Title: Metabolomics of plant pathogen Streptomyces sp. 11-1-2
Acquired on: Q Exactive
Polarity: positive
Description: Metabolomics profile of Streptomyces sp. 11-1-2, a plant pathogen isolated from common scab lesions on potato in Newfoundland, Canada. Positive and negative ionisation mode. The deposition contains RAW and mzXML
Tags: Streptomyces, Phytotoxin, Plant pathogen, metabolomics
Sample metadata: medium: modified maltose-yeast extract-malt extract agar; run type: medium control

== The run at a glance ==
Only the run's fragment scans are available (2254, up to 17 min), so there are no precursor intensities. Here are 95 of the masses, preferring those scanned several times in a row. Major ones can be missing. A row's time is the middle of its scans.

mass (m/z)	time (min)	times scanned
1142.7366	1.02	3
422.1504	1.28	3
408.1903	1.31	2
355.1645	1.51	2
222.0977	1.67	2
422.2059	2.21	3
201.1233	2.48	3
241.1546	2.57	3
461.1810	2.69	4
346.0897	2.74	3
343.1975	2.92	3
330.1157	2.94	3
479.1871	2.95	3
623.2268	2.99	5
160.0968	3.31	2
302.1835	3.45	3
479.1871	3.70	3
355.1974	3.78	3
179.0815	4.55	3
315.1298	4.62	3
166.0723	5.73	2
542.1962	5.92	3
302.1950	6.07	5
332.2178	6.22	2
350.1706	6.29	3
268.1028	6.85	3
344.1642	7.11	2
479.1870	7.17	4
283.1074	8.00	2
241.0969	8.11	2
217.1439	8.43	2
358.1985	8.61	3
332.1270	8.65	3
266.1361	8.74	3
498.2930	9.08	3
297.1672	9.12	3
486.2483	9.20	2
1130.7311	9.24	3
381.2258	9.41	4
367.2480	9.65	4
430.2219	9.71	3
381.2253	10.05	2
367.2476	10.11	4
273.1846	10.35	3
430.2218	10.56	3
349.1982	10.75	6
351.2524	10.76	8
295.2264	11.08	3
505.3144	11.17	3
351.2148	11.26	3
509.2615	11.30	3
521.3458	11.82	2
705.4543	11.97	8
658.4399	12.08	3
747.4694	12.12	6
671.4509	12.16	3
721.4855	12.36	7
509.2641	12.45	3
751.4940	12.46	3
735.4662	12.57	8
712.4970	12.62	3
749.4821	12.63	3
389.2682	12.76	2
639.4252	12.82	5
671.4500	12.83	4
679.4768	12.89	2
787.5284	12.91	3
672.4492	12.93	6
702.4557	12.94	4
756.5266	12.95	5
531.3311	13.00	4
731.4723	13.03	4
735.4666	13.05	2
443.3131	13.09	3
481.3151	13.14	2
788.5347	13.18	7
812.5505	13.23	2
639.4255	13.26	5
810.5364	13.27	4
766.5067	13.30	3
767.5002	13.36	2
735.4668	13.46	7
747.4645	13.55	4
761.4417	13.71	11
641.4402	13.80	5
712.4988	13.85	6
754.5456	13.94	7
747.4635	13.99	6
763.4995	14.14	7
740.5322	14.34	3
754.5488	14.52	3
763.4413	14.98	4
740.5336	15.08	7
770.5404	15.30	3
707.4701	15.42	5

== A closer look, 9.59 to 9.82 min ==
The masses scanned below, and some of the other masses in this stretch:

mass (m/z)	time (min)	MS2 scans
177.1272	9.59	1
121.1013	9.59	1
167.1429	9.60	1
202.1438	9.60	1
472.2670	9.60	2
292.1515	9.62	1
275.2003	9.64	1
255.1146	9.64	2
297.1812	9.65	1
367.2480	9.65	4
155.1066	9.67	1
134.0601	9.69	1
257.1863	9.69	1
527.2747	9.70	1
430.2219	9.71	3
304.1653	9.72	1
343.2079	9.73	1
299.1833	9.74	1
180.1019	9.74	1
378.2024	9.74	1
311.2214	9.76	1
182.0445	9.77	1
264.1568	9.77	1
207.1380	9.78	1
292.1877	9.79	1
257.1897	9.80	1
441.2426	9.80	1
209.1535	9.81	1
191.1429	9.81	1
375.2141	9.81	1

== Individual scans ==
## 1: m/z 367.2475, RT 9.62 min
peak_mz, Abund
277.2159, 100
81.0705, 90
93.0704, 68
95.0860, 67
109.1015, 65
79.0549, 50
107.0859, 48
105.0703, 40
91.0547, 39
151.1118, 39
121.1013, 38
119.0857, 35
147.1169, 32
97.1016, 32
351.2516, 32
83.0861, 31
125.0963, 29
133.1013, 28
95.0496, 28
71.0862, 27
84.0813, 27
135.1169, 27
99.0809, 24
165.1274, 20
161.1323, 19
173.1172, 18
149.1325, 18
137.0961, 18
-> Low-mass fragments fit 173.1172 C9H17O3+, 165.1274 C11H17O+, 161.1323 C12H17+, 151.1118 C10H15O+, 149.1325 C11H17+, 147.1169 C11H15+, 137.0961 C9H13O+, 135.1169 C10H15+, 133.1013 C10H13+, 125.0963 C8H13O+, 121.1013 C9H13+, 119.0857 C9H11+, 109.1015 C8H13+, 107.0859 C8H11+, 105.0703 C8H9+, 99.0809 C6H11O+, 97.1016 C7H13+, 95.0860 C7H11+, 95.0496 C6H7O+, 93.0704 C7H9+, 91.0547 C7H7+, 84.0813 C5H10N+, 83.0861 C6H11+, 81.0705 C6H9+.

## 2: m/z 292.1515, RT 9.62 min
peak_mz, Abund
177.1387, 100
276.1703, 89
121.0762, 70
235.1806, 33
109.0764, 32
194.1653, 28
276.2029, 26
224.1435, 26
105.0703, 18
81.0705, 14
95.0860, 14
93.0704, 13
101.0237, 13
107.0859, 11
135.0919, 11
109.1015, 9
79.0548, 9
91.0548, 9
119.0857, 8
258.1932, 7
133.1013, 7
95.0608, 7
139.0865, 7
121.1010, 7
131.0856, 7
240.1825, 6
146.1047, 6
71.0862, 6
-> Low-mass fragments fit 139.0865 C7H11N2O+, 135.0919 C8H11N2+, 133.1013 C10H13+, 121.1010 C9H13+, 119.0857 C9H11+, 109.1015 C8H13+, 109.0764 C6H9N2+, 107.0859 C8H11+, 105.0703 C8H9+, 101.0237 C4H5O3+, 95.0860 C7H11+, 95.0608 C5H7N2+, 93.0704 C7H9+, 91.0548 C7H7+, 79.0548 C6H7+.

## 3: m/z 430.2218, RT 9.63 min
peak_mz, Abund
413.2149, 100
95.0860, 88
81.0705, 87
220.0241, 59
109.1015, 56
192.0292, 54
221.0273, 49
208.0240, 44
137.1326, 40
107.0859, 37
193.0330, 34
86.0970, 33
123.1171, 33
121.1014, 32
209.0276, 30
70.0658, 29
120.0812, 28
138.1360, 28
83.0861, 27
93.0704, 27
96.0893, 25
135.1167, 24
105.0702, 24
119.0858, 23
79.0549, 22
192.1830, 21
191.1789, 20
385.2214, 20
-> Low-mass fragments fit 137.1326 C10H17+, 135.1167 C10H15+, 123.1171 C9H15+, 121.1014 C9H13+, 120.0812 C8H10N+, 119.0858 C9H11+, 109.1015 C8H13+, 107.0859 C8H11+, 105.0702 C8H9+, 95.0860 C7H11+, 93.0704 C7H9+, 86.0970 C5H12N+, 83.0861 C6H11+, 81.0705 C6H9+.

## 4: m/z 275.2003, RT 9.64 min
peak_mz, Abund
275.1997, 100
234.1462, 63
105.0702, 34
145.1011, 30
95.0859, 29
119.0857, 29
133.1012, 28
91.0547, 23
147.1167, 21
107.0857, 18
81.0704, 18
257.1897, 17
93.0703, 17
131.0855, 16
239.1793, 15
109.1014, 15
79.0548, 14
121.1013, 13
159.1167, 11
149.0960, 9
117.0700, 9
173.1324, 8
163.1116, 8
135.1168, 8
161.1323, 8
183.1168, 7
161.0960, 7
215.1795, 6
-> Composition C18H27O2+; not identified further. (p = 1.00).
Annotated peaks:
- 79.0548 C6H7+
- 81.0704 C6H9+
- 91.0547 C7H7+
- 93.0703 C7H9+
- 95.0859 C7H11+
- 105.0702 C8H9+
- 107.0857 C8H11+
- 109.1014 C8H13+
- 117.0700 C9H9+
- 119.0857 C9H11+
- 121.1013 C9H13+
- 131.0855 C10H11+
- 133.1012 C10H13+
- 135.1168 C10H15+
- 145.1011 C11H13+
- 147.1167 C11H15+
- 149.0960 C10H13O+
- 159.1167 C12H15+
- 161.0960 C11H13O+
- 161.1323 C12H17+
- 163.1116 C11H15O+
- 173.1324 C13H17+
- 215.1795 C16H23+ loss of C2H4O2
- 239.1793 C18H23+ loss of 2 H2O
- 257.1897 C18H25O+ loss of H2O
- 275.1997 C18H27O2+ precursor

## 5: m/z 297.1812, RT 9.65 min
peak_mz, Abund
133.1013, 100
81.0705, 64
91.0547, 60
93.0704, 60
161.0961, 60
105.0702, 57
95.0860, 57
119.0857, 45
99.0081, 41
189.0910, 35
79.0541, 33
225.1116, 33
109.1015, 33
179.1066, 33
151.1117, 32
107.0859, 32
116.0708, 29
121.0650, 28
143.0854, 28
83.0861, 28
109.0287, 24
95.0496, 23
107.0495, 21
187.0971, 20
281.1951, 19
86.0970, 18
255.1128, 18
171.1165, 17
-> Formula candidates: C15H25N2O4+ 0.31. Low-mass fragments fit 171.1165 C13H15+, 151.1117 C10H15O+, 143.0854 C11H11+, 133.1013 C10H13+, 121.0650 C8H9O+, 119.0857 C9H11+, 116.0708 C5H10NO2+, 109.1015 C8H13+, 109.0287 C6H5O2+, 107.0859 C8H11+, 107.0495 C7H7O+, 105.0702 C8H9+, 99.0081 C4H3O3+, 95.0860 C7H11+, 95.0496 C6H7O+, 93.0704 C7H9+, 91.0547 C7H7+, 86.0970 C5H12N+, 83.0861 C6H11+, 81.0705 C6H9+, 79.0541 C6H7+.

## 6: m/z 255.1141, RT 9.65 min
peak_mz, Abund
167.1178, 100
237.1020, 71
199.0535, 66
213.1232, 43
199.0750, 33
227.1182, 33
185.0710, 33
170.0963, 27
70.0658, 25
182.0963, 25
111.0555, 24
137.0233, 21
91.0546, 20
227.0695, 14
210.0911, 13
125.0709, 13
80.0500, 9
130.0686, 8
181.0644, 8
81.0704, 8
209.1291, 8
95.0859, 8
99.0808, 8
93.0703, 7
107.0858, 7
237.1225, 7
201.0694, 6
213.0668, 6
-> Low-mass fragments fit 170.0963 C12H12N+, 111.0555 C5H7N2O+, 107.0858 C8H11+, 99.0808 C6H11O+, 95.0859 C7H11+, 93.0703 C7H9+, 91.0546 C7H7+, 81.0704 C6H9+, 80.0500 C5H6N+.

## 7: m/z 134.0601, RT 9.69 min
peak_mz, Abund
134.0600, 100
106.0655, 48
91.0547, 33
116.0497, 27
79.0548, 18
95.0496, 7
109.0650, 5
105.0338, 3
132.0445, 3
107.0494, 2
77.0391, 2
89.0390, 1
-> Composition C8H8NO+; not identified further. (p = 1.00).
Annotated peaks:
- 79.0548 C6H7+ loss of C2HNO
- 91.0547 C7H7+ loss of HNCO
- 95.0496 C6H7O+ loss of C2HN
- 105.0338 C7H5O+ loss of CH3N
- 106.0655 C7H8N+ loss of CO
- 107.0494 C7H7O+ loss of HCN
- 116.0497 C8H6N+ loss of H2O
- 134.0600 C8H8NO+ precursor
Candidates, with the chance of each:
- Isoindolin-1-one, OC1=NCc2ccccc21 as [M+H]+: 0.12
- 2-Oxindole, O=C1Cc2ccccc2N1 as [M+H]+: 0.07
- N-Methylanthranilic Acid, CNc1ccccc1C(=O)O as [M+H-H2O]+: 0.05
- something else: 0.76

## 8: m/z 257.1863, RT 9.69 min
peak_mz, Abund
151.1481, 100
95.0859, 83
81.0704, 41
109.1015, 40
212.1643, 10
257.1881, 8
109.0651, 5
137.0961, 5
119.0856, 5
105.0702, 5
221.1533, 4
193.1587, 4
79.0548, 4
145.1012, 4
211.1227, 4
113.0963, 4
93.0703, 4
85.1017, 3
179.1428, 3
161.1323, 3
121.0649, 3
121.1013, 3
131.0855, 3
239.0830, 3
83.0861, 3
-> Best ion formula, uncertain: C13H25N2O3+. This scan alone may not settle the call. (p = 0.65).
Annotated peaks:
- 81.0704 C6H9+
- 95.0859 C7H11+
- 105.0702 C8H9+
- 109.0651 C7H9O+
- 109.1015 C8H13+
- 119.0856 C9H11+
- 137.0961 C9H13O+
- 151.1481 C11H19+
- 212.1643 C12H22NO2+ loss of CH3NO
- 257.1881 C13H25N2O3+ precursor

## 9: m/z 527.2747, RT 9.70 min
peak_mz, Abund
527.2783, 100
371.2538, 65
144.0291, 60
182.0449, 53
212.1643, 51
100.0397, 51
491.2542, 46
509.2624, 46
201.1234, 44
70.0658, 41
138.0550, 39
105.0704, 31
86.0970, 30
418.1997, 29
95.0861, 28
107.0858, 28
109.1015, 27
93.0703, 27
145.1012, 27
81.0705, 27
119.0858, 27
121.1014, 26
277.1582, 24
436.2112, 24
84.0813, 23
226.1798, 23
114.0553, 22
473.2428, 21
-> Formula candidates: C29H39N2O7+ 0.90. If right, neutral C29H38N2O7, [M+H]+. If C29H39N2O7+: assigned ions: 491.2542 C29H35N2O5+, 473.2428 C29H33N2O4+, 436.2112 C26H30NO5+, 277.1582 C20H21O+, 226.1798 C13H24NO2+, 212.1643 C12H22NO2+, 201.1234 C9H17N2O3+, 182.0449 C8H8NO4+, 145.1012 C11H13+, 144.0291 C5H6NO4+, 138.0550 C7H8NO2+, 121.1014 C9H13+, 119.0858 C9H11+, 114.0553 C5H8NO2+, 109.1015 C8H13+, 107.0858 C8H11+, 105.0704 C8H9+, 100.0397 C4H6NO2+, 95.0861 C7H11+, 93.0703 C7H9+, 86.0970 C5H12N+, 84.0813 C5H10N+, 81.0705 C6H9+, 70.0658 C4H8N+. Neutral losses: 2 H2O to 491.2542, 3 H2O to 473.2428, C3H9NO2 to 436.2112.

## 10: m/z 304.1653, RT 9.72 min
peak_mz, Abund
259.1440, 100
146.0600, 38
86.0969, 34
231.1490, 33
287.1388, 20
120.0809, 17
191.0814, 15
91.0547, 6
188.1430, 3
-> C16H22N3O3+; most likely C16H21N3O3 as [M+H]+. No structure assigned. (p = 0.96).
Annotated peaks:
- 86.0969 C5H12N+
- 91.0547 C7H7+
- 120.0809 C8H10N+
- 146.0600 C9H8NO+
- 191.0814 C10H11N2O2+
- 231.1490 C14H19N2O+ loss of C2H3NO2
- 259.1440 C15H19N2O2+ loss of CH3NO
- 287.1388 C16H19N2O3+ loss of NH3

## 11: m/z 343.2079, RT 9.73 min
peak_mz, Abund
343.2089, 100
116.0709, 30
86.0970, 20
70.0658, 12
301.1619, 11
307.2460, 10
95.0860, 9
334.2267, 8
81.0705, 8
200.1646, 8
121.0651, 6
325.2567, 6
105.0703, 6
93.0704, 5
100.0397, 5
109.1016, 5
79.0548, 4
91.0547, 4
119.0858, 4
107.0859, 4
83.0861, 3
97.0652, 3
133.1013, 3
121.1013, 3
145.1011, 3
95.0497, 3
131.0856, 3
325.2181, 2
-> Best ion formula, uncertain: C14H27N6O4+. This spectrum alone may not be enough to confirm it. (p = 0.55).
Annotated peaks:
- 70.0658 C4H8N+
- 79.0548 C6H7+
- 81.0705 C6H9+
- 83.0861 C6H11+
- 86.0970 C5H12N+
- 91.0547 C7H7+
- 93.0704 C7H9+
- 95.0497 C6H7O+
- 95.0860 C7H11+
- 97.0652 C6H9O+
- 100.0397 C4H6NO2+
- 105.0703 C8H9+
- 107.0859 C8H11+
- 109.1016 C8H13+
- 116.0709 C5H10NO2+
- 119.0858 C9H11+
- 121.0651 C8H9O+
- 121.1013 C9H13+
- 131.0856 C10H11+
- 133.1013 C10H13+
- 200.1646 C11H22NO2+
- 301.1619 C11H21N6O4+ loss of C3H6
- 343.2089 C14H27N6O4+ precursor
Candidates for C14H26N6O4 [M+H]+, with the chance of each:
- alanylprolylarginine, CC(N)C(=O)N1CCCC1C(=O)NC(CCCN=C(N)N)C(=O)O: 0.30
- something else: 0.70

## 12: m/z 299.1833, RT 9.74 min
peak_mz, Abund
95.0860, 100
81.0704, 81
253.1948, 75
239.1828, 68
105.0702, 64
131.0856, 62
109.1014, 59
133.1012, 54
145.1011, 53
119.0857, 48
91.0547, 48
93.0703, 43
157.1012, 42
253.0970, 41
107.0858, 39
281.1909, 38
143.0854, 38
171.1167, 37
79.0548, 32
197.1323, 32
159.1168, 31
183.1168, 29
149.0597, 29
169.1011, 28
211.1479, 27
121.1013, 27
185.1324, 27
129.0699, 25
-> Low-mass fragments fit 171.1167 C13H15+, 169.1011 C13H13+, 159.1168 C12H15+, 157.1012 C12H13+, 145.1011 C11H13+, 143.0854 C11H11+, 133.1012 C10H13+, 131.0856 C10H11+, 129.0699 C10H9+, 121.1013 C9H13+, 119.0857 C9H11+, 109.1014 C8H13+, 107.0858 C8H11+, 105.0702 C8H9+, 95.0860 C7H11+, 93.0703 C7H9+, 91.0547 C7H7+, 81.0704 C6H9+, 79.0548 C6H7+.

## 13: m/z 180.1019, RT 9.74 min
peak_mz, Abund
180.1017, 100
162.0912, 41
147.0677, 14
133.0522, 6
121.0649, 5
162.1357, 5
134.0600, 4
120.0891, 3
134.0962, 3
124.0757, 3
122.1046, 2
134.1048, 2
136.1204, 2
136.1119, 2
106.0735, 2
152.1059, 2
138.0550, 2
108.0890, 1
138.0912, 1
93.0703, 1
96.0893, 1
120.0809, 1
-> Composition C10H14NO2+; not identified further. (p = 1.00).
Annotated peaks:
- 121.0649 C8H9O+ loss of C2H5NO
- 124.0757 C7H10NO+ loss of C3H4O
- 133.0522 C8H7NO+•
- 134.0600 C8H8NO+ loss of C2H6O
- 134.0962 C9H12N+ loss of CH2O2
- 136.1119 C9H14N+ loss of CO2
- 147.0677 C9H9NO+•
- 162.0912 C10H12NO+ loss of H2O
- 180.1017 C10H14NO2+ precursor

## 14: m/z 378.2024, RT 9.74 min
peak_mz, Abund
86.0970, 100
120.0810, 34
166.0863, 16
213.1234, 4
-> C19H28N3O5+; most likely C19H27N3O5 as [M+H]+. No structure assigned. (p = 0.99).
Annotated peaks:
- 86.0970 C5H12N+
- 120.0810 C8H10N+
- 166.0863 C9H12NO2+
- 213.1234 C10H17N2O3+

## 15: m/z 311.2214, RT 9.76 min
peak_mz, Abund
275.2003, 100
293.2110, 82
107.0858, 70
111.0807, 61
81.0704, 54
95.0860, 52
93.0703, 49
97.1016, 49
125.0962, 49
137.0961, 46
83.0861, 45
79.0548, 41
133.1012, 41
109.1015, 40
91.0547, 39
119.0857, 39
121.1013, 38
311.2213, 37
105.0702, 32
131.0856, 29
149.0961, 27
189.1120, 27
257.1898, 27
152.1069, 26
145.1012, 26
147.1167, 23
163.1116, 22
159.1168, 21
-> The ion is best explained as C18H31O4+.
Annotated peaks:
- 79.0548 C6H7+
- 81.0704 C6H9+
- 83.0861 C6H11+
- 91.0547 C7H7+
- 93.0703 C7H9+
- 95.0860 C7H11+
- 97.1016 C7H13+
- 105.0702 C8H9+
- 107.0858 C8H11+
- 109.1015 C8H13+
- 111.0807 C7H11O+
- 119.0857 C9H11+
- 121.1013 C9H13+
- 125.0962 C8H13O+
- 131.0856 C10H11+
- 133.1012 C10H13+
- 137.0961 C9H13O+
- 145.1012 C11H13+
- 147.1167 C11H15+
- 149.0961 C10H13O+
- 159.1168 C12H15+
- 163.1116 C11H15O+
- 189.1120 C9H17O4+
- 257.1898 C18H25O+ loss of 3 H2O
- 275.2003 C18H27O2+ loss of 2 H2O
- 293.2110 C18H29O3+ loss of H2O
- 311.2213 C18H31O4+ precursor

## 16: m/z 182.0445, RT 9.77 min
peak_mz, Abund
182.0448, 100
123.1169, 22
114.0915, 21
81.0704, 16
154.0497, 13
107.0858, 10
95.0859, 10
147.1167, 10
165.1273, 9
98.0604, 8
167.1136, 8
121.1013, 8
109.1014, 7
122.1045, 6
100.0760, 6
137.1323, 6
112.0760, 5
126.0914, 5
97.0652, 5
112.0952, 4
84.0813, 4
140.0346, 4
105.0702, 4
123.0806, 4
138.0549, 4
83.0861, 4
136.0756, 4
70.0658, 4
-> Best ion formula, uncertain: C8H8NO4+. This spectrum alone may not be enough to confirm it.

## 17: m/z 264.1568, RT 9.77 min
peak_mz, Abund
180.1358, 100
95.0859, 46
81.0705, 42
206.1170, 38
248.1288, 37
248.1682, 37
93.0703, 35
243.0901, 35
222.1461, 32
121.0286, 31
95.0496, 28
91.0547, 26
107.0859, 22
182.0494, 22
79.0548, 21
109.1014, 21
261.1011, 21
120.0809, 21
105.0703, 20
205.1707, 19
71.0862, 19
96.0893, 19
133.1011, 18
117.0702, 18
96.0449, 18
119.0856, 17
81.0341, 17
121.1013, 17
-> Neutral losses: C2H2O to 222.1461. Low-mass fragments fit 121.1013 C9H13+, 109.1014 C8H13+, 107.0859 C8H11+, 96.0449 C5H6NO+, 95.0859 C7H11+, 95.0496 C6H7O+, 93.0703 C7H9+, 81.0705 C6H9+, 81.0341 C5H5O+, 79.0548 C6H7+.

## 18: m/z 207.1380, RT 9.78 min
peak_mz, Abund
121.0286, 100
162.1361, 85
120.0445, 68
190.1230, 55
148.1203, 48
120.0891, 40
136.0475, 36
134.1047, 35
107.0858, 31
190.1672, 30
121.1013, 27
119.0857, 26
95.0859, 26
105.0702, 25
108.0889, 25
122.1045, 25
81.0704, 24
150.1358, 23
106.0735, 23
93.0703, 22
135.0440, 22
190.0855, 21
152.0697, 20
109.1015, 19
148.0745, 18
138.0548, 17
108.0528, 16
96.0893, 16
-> C13H19O2+; most likely C13H18O2 as [M+H]+. No structure assigned. Much of the strong signal is not assigned to this ion.

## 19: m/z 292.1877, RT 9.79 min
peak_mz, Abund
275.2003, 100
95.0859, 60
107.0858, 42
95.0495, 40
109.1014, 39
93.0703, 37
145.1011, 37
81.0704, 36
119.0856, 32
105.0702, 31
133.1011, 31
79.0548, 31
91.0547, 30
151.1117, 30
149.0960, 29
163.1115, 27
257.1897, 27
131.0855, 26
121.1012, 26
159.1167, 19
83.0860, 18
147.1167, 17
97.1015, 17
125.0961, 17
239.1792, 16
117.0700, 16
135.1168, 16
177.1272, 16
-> Low-mass fragments fit 151.1117 C10H15O+, 135.1168 C10H15+, 125.0961 C8H13O+, 121.1012 C9H13+, 109.1014 C8H13+, 107.0858 C8H11+, 97.1015 C7H13+, 95.0859 C7H11+, 95.0495 C6H7O+, 93.0703 C7H9+, 91.0547 C7H7+, 83.0860 C6H11+, 81.0704 C6H9+, 79.0548 C6H7+.

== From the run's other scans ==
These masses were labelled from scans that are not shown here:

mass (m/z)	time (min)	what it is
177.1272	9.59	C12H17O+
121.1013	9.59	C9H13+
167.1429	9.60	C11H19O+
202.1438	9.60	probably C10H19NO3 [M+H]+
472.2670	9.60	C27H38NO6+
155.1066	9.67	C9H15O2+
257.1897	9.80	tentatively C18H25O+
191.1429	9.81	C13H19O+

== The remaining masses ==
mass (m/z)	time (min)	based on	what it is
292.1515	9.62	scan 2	not assigned
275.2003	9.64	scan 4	C18H27O2+
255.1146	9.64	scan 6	not assigned
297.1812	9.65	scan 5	not assigned
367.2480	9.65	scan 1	not assigned
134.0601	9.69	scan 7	C8H8NO+
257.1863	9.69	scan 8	tentatively C13H25N2O3+
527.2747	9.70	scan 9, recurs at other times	not assigned (perhaps background, or a peak's tail)
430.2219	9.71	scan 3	not assigned
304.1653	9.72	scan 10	probably C16H21N3O3 [M+H]+
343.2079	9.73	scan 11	tentatively C14H27N6O4+
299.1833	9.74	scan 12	not assigned
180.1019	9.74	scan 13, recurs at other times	C10H14NO2+ (perhaps background, or a peak's tail)
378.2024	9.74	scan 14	probably C19H27N3O5 [M+H]+
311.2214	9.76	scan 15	C18H31O4+
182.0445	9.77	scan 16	tentatively C8H8NO4+
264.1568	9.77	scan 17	not assigned
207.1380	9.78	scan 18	probably C13H18O2 [M+H]+ (the spectrum may be mixed)
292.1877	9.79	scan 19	not assigned
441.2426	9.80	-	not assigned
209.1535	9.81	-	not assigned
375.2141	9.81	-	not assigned